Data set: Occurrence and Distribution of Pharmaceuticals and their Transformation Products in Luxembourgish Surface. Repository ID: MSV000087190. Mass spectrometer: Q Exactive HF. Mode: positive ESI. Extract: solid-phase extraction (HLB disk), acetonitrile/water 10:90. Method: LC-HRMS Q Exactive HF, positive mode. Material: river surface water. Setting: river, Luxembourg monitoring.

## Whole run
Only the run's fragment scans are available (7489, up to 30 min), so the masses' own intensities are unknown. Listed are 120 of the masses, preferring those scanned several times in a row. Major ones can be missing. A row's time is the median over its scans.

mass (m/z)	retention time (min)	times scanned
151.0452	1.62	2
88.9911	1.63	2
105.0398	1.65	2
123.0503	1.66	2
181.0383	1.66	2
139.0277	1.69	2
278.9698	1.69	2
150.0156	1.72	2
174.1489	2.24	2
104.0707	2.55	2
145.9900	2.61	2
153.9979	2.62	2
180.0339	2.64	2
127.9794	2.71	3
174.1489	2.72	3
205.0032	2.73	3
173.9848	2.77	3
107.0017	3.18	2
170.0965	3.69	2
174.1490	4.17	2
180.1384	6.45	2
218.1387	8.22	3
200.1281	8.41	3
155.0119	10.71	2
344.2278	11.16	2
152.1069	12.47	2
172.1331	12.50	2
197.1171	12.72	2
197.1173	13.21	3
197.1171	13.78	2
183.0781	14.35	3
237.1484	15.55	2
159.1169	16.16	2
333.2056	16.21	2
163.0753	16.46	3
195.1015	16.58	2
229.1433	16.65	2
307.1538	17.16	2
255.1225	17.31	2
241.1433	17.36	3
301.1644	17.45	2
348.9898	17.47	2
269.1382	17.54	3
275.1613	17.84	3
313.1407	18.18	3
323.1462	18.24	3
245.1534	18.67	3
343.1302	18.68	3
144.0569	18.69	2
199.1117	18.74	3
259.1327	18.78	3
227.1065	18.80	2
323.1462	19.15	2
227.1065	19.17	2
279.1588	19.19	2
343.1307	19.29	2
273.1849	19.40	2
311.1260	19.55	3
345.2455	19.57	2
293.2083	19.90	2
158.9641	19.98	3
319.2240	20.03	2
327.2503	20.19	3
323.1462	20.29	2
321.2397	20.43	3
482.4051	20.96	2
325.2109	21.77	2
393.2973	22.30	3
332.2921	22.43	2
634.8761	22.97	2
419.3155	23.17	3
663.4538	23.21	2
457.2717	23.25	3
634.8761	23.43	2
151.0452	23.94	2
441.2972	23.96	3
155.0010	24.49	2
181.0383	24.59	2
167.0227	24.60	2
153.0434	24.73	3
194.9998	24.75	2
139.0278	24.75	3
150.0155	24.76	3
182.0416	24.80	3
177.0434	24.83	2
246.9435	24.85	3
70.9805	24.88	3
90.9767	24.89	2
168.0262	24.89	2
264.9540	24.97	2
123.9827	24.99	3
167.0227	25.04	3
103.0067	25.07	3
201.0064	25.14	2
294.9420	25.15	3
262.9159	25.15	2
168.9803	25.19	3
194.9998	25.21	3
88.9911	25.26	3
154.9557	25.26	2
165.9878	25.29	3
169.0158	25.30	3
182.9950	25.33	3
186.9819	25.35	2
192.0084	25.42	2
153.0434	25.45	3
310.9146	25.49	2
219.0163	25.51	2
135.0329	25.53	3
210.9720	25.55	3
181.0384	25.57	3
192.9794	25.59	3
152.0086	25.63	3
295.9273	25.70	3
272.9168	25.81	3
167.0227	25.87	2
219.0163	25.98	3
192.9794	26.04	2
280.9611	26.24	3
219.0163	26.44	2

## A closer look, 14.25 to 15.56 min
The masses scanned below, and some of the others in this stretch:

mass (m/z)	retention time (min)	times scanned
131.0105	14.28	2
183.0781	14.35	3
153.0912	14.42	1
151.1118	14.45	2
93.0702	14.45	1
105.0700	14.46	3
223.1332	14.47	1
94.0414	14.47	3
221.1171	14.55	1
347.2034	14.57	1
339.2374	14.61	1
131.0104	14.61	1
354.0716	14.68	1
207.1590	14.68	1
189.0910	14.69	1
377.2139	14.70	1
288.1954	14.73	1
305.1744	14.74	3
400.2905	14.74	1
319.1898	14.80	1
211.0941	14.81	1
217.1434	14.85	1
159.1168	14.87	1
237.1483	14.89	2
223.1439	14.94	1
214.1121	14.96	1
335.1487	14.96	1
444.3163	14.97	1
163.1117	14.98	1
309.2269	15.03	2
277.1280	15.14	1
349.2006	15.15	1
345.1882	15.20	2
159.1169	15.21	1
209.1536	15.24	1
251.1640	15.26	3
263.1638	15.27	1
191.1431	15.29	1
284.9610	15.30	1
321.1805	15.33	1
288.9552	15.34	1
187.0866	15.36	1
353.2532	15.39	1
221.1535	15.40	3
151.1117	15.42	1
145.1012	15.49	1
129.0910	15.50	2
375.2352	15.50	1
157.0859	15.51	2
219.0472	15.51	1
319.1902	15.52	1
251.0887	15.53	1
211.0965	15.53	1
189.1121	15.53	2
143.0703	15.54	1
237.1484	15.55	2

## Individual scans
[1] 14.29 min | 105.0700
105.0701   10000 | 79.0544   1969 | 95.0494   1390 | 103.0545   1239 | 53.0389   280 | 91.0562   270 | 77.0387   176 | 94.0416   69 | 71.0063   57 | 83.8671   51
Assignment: The ion is C8H9+.

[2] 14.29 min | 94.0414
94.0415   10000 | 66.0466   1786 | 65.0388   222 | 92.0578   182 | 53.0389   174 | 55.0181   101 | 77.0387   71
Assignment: Precursor loses CO to 66.0466. Small ions: 65.0388 C5H5+, 55.0181 C3H3O+, 53.0389 C4H5+.

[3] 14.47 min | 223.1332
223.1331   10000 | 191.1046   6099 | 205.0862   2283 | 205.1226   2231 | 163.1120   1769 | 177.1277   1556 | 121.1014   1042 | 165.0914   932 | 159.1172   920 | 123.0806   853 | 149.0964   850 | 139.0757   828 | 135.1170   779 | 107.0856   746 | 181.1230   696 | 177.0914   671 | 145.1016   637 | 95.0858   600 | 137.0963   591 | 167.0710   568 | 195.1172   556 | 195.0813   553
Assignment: Likely formula C13H18O3 ([M+H]+, ion C13H19O3+). Confidence 0.72.
Assigned peaks: 223.1331 = precursor; 205.1226 = C13H17O2+; 181.1230 = C11H17O2+; 177.1277 = C12H17O+; 177.0914 = C11H13O2+; 167.0710 = C9H11O3+; 165.0914 = C10H13O2+; 163.1120 = C11H15O+; 159.1172 = C12H15+; 149.0964 = C10H13O+; 145.1016 = C11H13+; 139.0757 = C8H11O2+; 137.0963 = C9H13O+; 135.1170 = C10H15+; 123.0806 = C8H11O+; 121.1014 = C9H13+; 107.0856 = C8H11+; 95.0858 = C7H11+

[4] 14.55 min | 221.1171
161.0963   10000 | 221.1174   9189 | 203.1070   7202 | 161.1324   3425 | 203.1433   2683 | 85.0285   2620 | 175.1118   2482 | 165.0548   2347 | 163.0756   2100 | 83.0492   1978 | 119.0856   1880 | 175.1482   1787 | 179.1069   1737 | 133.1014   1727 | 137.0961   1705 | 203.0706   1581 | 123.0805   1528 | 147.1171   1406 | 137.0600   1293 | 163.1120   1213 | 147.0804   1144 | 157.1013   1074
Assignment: Level 3: related to the [M+H]+ ion of Eremofortin B, CC(C)=C1CC2(C)C(=CC1=O)C1OC1C(O)C2C, with -C2H4 (-28.0313 Da). (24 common, 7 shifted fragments) Formula C13H16O3, [M+H]+. Treat the relationship as a lead only.
Assigned peaks: 221.1174 = precursor; 203.1070 = C13H15O2+; 179.1069 = C11H15O2+; 175.1118 = C12H15O+; 165.0548 = C9H9O3+; 163.1120 = C11H15O+; 163.0756 = C10H11O2+; 161.0963 = C11H13O+; 157.1013 = C12H13+; 147.1171 = C11H15+; 147.0804 = C10H11O+; 137.0961 = C9H13O+; 137.0600 = C8H9O2+; 133.1014 = C10H13+; 123.0805 = C8H11O+; 119.0856 = C9H11+

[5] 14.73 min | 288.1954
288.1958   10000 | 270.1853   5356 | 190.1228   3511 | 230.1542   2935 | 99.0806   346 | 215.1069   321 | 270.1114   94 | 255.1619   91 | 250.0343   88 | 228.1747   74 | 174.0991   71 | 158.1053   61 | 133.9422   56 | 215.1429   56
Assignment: The ion is C18H26NO2+. Confidence 0.99.
Assigned peaks: 288.1958 = precursor; 270.1853 = C18H24NO+; 230.1542 = C15H20NO+; 215.1069 = C14H15O2+; 190.1228 = C12H16NO+; 99.0806 = C6H11O+

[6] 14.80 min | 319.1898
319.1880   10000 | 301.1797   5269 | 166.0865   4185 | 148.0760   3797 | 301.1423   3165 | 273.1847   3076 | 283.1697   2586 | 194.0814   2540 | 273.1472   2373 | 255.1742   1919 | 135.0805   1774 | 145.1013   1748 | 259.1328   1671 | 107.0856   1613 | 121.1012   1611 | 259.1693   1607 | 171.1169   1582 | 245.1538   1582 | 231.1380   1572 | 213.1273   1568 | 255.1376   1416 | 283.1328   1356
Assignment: Precursor loses H2O to 301.1797, 2 H2O to 283.1697, CH2O2 to 273.1847, C2H6O to 273.1472. Small ions: 171.1169 C13H15+, 145.1013 C11H13+, 121.1012 C9H13+, 107.0856 C8H11+.

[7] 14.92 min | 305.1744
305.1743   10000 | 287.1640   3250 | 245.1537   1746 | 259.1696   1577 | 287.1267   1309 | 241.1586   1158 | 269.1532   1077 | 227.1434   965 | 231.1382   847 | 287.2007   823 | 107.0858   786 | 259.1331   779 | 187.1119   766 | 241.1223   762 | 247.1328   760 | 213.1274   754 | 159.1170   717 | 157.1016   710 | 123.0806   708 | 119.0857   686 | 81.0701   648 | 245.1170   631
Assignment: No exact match. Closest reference: parthenolide, C=C1C(=O)OC2C1CCC(C)=CCCC1(C)OC21 ([M+H]+ 249.1485), shifted by +56.0262 (+C3H4O). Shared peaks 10, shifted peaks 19. Likely C18H24O4, observed as [M+H]+. The scaffold is a hypothesis.
Assigned peaks: 305.1743 = precursor; 287.1640 = C18H23O3+; 269.1532 = C18H21O2+; 259.1696 = C17H23O2+; 259.1331 = C16H19O3+; 247.1328 = C15H19O3+; 245.1537 = C16H21O2+; 245.1170 = C15H17O3+; 241.1586 = C17H21O+; 231.1382 = C15H19O2+; 227.1434 = C16H19O+; 213.1274 = C15H17O+; 187.1119 = C13H15O+; 159.1170 = C12H15+; 157.1016 = C12H13+; 123.0806 = C8H11O+; 119.0857 = C9H11+; 107.0858 = C8H11+; 81.0701 = C6H9+

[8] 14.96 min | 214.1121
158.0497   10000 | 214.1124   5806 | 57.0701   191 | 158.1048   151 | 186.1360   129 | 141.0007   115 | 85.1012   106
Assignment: Likely formula C8H15N5S ([M+H]+, ion C8H16N5S+). Confidence 0.97. Likely class: Triazines.
Chance of each structure for C8H15N5S [M+H]+: 29% CSc1nc(N)nc(NC(C)(C)C)n1; 71% other

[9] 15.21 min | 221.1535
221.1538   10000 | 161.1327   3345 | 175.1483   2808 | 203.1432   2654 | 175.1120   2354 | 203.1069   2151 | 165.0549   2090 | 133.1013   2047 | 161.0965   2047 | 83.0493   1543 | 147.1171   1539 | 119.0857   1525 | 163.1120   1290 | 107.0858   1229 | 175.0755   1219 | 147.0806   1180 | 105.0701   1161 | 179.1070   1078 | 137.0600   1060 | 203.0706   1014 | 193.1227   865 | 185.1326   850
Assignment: The ion is C14H21O2+. Confidence 0.99.
Assigned peaks: 221.1538 = precursor; 203.1432 = C14H19O+; 193.1227 = C12H17O2+; 185.1326 = C14H17+; 179.1070 = C11H15O2+; 175.1483 = C13H19+; 175.1120 = C12H15O+; 163.1120 = C11H15O+; 161.1327 = C12H17+; 161.0965 = C11H13O+; 147.1171 = C11H15+; 147.0806 = C10H11O+; 137.0600 = C8H9O2+; 133.1013 = C10H13+; 119.0857 = C9H11+; 107.0858 = C8H11+; 105.0701 = C8H9+; 83.0493 = C5H7O+

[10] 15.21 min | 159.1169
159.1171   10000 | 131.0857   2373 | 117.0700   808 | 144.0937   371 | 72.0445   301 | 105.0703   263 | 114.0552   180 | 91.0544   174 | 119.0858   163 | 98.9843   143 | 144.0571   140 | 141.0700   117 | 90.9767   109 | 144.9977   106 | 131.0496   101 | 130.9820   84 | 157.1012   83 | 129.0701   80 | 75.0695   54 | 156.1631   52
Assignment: The ion is C12H15+. Confidence 1.00.
Assigned peaks: 159.1171 = precursor; 144.0937 = C11H12+•; 131.0857 = C10H11+; 119.0858 = C9H11+; 117.0700 = C9H9+; 105.0703 = C8H9+; 91.0544 = C7H7+

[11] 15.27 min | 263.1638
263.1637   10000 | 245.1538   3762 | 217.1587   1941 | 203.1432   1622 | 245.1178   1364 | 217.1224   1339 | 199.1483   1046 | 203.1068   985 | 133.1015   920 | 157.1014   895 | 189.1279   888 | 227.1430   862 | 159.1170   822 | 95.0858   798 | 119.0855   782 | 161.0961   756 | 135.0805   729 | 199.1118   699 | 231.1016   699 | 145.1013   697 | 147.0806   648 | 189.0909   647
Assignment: The ion is C16H23O3+. Confidence 1.00.
Assigned peaks: 263.1637 = precursor; 245.1538 = C16H21O2+; 227.1430 = C16H19O+; 217.1587 = C15H21O+; 217.1224 = C14H17O2+; 203.1432 = C14H19O+; 203.1068 = C13H15O2+; 199.1483 = C15H19+; 199.1118 = C14H15O+; 189.1279 = C13H17O+; 189.0909 = C12H13O2+; 161.0961 = C11H13O+; 159.1170 = C12H15+; 157.1014 = C12H13+; 147.0806 = C10H11O+; 145.1013 = C11H13+; 135.0805 = C9H11O+; 133.1015 = C10H13+; 119.0855 = C9H11+; 95.0858 = C7H11+

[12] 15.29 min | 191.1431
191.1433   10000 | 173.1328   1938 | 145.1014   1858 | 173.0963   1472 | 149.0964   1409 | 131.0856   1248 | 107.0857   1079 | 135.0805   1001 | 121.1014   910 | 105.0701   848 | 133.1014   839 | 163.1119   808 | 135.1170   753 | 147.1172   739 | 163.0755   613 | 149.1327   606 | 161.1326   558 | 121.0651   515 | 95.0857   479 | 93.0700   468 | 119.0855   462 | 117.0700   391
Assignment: The ion is C13H19O+. Confidence 1.00.
Assigned peaks: 191.1433 = precursor; 173.1328 = C13H17+; 163.1119 = C11H15O+; 161.1326 = C12H17+; 149.1327 = C11H17+; 149.0964 = C10H13O+; 147.1172 = C11H15+; 145.1014 = C11H13+; 135.1170 = C10H15+; 135.0805 = C9H11O+; 133.1014 = C10H13+; 131.0856 = C10H11+; 121.1014 = C9H13+; 121.0651 = C8H9O+; 119.0855 = C9H11+; 117.0700 = C9H9+; 107.0857 = C8H11+; 105.0701 = C8H9+; 95.0857 = C7H11+; 93.0700 = C7H9+

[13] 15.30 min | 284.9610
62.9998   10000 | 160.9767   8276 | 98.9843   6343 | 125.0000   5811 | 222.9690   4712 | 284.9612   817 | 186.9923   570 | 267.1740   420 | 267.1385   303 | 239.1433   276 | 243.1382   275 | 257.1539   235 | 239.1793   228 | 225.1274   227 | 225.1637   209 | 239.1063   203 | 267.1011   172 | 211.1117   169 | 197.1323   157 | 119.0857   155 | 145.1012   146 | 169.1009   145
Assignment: C6H12Cl3O4P, seen as [M+H]+. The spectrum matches Tris(2-chloroethyl) phosphate, O=P(OCCCl)(OCCCl)OCCCl (MSI level 2).

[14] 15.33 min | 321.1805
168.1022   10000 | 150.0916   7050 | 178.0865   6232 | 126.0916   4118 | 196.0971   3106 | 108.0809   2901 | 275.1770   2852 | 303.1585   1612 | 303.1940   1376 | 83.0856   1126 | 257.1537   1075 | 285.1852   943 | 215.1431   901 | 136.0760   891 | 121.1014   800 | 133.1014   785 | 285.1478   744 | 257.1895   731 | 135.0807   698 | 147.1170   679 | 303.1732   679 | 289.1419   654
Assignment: Likely formula C17H24N2O4 ([M+H]+, ion C17H25N2O4+). Confidence 0.87.
Assigned peaks: 275.1770 = C16H23N2O2+; 215.1431 = C15H19O+; 196.0971 = C10H14NO3+; 178.0865 = C10H12NO2+; 168.1022 = C9H14NO2+; 150.0916 = C9H12NO+; 147.1170 = C11H15+; 136.0760 = C8H10NO+; 135.0807 = C9H11O+; 133.1014 = C10H13+; 126.0916 = C7H12NO+; 121.1014 = C9H13+; 108.0809 = C7H10N+; 83.0856 = C6H11+

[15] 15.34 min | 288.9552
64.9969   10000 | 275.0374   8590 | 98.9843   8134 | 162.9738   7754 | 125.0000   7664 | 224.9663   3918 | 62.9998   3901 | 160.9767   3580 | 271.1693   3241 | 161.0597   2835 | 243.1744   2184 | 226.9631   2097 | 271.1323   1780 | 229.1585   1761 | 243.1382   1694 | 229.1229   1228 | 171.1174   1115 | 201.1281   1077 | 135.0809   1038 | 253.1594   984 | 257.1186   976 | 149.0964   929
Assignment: Unknown.

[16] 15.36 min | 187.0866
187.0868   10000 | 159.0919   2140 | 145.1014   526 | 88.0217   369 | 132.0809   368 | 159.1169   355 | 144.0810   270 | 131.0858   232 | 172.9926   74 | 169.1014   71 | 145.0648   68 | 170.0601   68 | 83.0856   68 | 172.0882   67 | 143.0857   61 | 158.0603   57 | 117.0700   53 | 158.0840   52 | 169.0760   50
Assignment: Likely formula C11H10N2O ([M+H]+, ion C11H11N2O+). Confidence 0.87.
Assigned peaks: 187.0868 = precursor; 159.0919 = C10H11N2+; 144.0810 = C10H10N+; 132.0809 = C9H10N+; 131.0858 = C10H11+

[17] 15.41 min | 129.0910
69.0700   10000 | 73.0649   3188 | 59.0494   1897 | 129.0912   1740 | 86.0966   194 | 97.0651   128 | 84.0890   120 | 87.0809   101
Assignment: Likely formula C7H12O2 ([M+H]+, ion C7H13O2+). Confidence 0.93.
Assigned peaks: 129.0912 = precursor; 73.0649 = C4H9O+; 69.0700 = C5H9+; 59.0494 = C3H7O+

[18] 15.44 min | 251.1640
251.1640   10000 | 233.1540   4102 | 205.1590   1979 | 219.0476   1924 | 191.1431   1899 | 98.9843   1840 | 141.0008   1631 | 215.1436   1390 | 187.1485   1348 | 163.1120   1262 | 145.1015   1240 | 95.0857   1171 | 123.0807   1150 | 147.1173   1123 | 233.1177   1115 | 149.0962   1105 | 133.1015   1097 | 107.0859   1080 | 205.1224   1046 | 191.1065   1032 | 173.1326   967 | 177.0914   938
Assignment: Likely formula C15H22O3 ([M+H]+, ion C15H23O3+). Confidence 0.93.
Assigned peaks: 251.1640 = precursor; 233.1540 = C15H21O2+; 215.1436 = C15H19O+; 205.1590 = C14H21O+; 205.1224 = C13H17O2+; 191.1431 = C13H19O+; 191.1065 = C12H15O2+; 187.1485 = C14H19+; 177.0914 = C11H13O2+; 173.1326 = C13H17+; 163.1120 = C11H15O+; 149.0962 = C10H13O+; 147.1173 = C11H15+; 145.1015 = C11H13+; 133.1015 = C10H13+; 123.0807 = C8H11O+; 107.0859 = C8H11+; 95.0857 = C7H11+

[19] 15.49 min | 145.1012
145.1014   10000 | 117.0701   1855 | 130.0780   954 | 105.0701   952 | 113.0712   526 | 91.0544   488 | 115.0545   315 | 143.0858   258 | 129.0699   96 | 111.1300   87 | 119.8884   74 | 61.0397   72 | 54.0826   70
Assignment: The ion is C11H13+. Confidence 1.00.
Assigned peaks: 145.1014 = precursor; 130.0780 = C10H10+•; 129.0699 = C10H9+; 117.0701 = C9H9+; 115.0545 = C9H7+; 105.0701 = C8H9+; 91.0544 = C7H7+

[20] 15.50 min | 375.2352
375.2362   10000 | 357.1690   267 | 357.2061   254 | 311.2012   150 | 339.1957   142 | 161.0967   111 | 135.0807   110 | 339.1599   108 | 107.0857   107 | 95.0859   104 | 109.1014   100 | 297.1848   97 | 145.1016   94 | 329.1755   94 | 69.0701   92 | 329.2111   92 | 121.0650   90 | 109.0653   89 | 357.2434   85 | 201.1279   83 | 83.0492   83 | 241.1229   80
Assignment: The ion is C17H36NaO7+. Another ion of the same compound would help confirm this.

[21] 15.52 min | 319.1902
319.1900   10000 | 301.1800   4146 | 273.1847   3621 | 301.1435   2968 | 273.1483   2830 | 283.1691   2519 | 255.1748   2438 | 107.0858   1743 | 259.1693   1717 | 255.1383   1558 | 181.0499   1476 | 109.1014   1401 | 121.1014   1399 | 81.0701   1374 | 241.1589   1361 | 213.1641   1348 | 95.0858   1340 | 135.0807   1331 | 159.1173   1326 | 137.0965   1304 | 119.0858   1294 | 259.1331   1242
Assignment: The ion is C19H27O4+. Confidence 1.00.
Assigned peaks: 319.1900 = precursor; 301.1800 = C19H25O3+; 283.1691 = C19H23O2+; 273.1847 = C18H25O2+; 273.1483 = C17H21O3+; 259.1693 = C17H23O2+; 259.1331 = C16H19O3+; 255.1748 = C18H23O+; 255.1383 = C17H19O2+; 241.1589 = C17H21O+; 213.1641 = C16H21+; 181.0499 = C9H9O4+; 159.1173 = C12H15+; 137.0965 = C9H13O+; 135.0807 = C9H11O+; 121.1014 = C9H13+; 119.0858 = C9H11+; 109.1014 = C8H13+; 107.0858 = C8H11+; 95.0858 = C7H11+; 81.0701 = C6H9+

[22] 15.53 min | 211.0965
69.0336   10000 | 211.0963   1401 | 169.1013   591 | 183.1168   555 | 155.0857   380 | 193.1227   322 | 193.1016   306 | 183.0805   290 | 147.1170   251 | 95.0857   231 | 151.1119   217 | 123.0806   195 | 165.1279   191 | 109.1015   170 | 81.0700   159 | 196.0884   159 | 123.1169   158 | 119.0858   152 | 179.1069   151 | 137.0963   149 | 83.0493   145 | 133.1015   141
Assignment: The ion is C11H15O4+. Confidence 0.97.
Assigned peaks: 211.0963 = precursor; 69.0336 = C4H5O+

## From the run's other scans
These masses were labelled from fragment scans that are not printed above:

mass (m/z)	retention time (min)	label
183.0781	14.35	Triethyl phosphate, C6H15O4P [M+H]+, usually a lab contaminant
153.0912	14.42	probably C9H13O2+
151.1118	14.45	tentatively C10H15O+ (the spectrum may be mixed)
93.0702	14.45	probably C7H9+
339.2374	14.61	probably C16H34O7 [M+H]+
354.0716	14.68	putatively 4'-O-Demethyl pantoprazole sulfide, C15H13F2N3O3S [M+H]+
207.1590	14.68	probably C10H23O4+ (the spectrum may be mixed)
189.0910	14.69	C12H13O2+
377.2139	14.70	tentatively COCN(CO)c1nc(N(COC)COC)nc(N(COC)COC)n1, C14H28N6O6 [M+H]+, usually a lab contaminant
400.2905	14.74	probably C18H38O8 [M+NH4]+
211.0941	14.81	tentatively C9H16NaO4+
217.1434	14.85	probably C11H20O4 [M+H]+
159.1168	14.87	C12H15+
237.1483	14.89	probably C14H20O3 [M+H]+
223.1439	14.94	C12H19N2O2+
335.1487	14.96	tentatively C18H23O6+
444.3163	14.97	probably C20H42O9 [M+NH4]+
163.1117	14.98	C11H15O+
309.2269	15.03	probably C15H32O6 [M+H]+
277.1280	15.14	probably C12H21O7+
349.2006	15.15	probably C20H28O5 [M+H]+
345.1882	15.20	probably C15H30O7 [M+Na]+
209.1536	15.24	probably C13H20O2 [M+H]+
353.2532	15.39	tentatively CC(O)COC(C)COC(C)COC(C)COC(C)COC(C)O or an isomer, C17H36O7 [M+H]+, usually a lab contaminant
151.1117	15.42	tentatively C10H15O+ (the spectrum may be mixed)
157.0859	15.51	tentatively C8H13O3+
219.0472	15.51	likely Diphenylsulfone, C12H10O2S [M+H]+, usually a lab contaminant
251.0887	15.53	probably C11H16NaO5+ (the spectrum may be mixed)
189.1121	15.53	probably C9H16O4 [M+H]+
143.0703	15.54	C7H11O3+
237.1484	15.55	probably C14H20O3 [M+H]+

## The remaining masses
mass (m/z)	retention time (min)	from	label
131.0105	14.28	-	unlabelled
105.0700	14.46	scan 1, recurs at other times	probably C8H9+ (perhaps background, or a peak's tail)
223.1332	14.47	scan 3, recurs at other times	probably C13H18O3 [M+H]+ (perhaps background, or a peak's tail)
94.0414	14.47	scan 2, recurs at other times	unlabelled (perhaps background, or a peak's tail)
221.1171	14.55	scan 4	probably C13H16O3 [M+H]+
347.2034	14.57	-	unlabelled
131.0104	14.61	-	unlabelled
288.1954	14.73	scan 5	C18H26NO2+
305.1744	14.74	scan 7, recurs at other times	probably C18H24O4 [M+H]+ (perhaps background, or a peak's tail)
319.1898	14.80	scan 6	unlabelled
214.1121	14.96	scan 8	probably C8H15N5S [M+H]+
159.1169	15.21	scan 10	C12H15+
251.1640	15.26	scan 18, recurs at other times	probably C15H22O3 [M+H]+ (perhaps background, or a peak's tail)
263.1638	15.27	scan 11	C16H23O3+
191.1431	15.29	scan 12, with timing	probably [M+H-H2O]+ of the molecule that gives 209.1536 (C13H20O2)
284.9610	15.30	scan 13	putatively Tris(2-chloroethyl) phosphate, C6H12Cl3O4P [M+H]+, usually a lab contaminant
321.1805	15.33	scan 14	probably C17H24N2O4 [M+H]+
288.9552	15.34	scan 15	unlabelled
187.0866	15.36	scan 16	probably C11H10N2O [M+H]+
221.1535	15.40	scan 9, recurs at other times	C14H21O2+ (perhaps background, or a peak's tail)
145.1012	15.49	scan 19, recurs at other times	C11H13+ (perhaps background, or a peak's tail)
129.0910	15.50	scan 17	probably C7H12O2 [M+H]+
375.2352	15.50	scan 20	probably C17H36NaO7+
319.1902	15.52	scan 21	C19H27O4+
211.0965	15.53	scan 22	C11H15O4+

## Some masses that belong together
- At 15.24 min, 2 masses probably come from one molecule, C13H20O2: 209.1536 [M+H]+ and 191.1431 [M+H-H2O]+.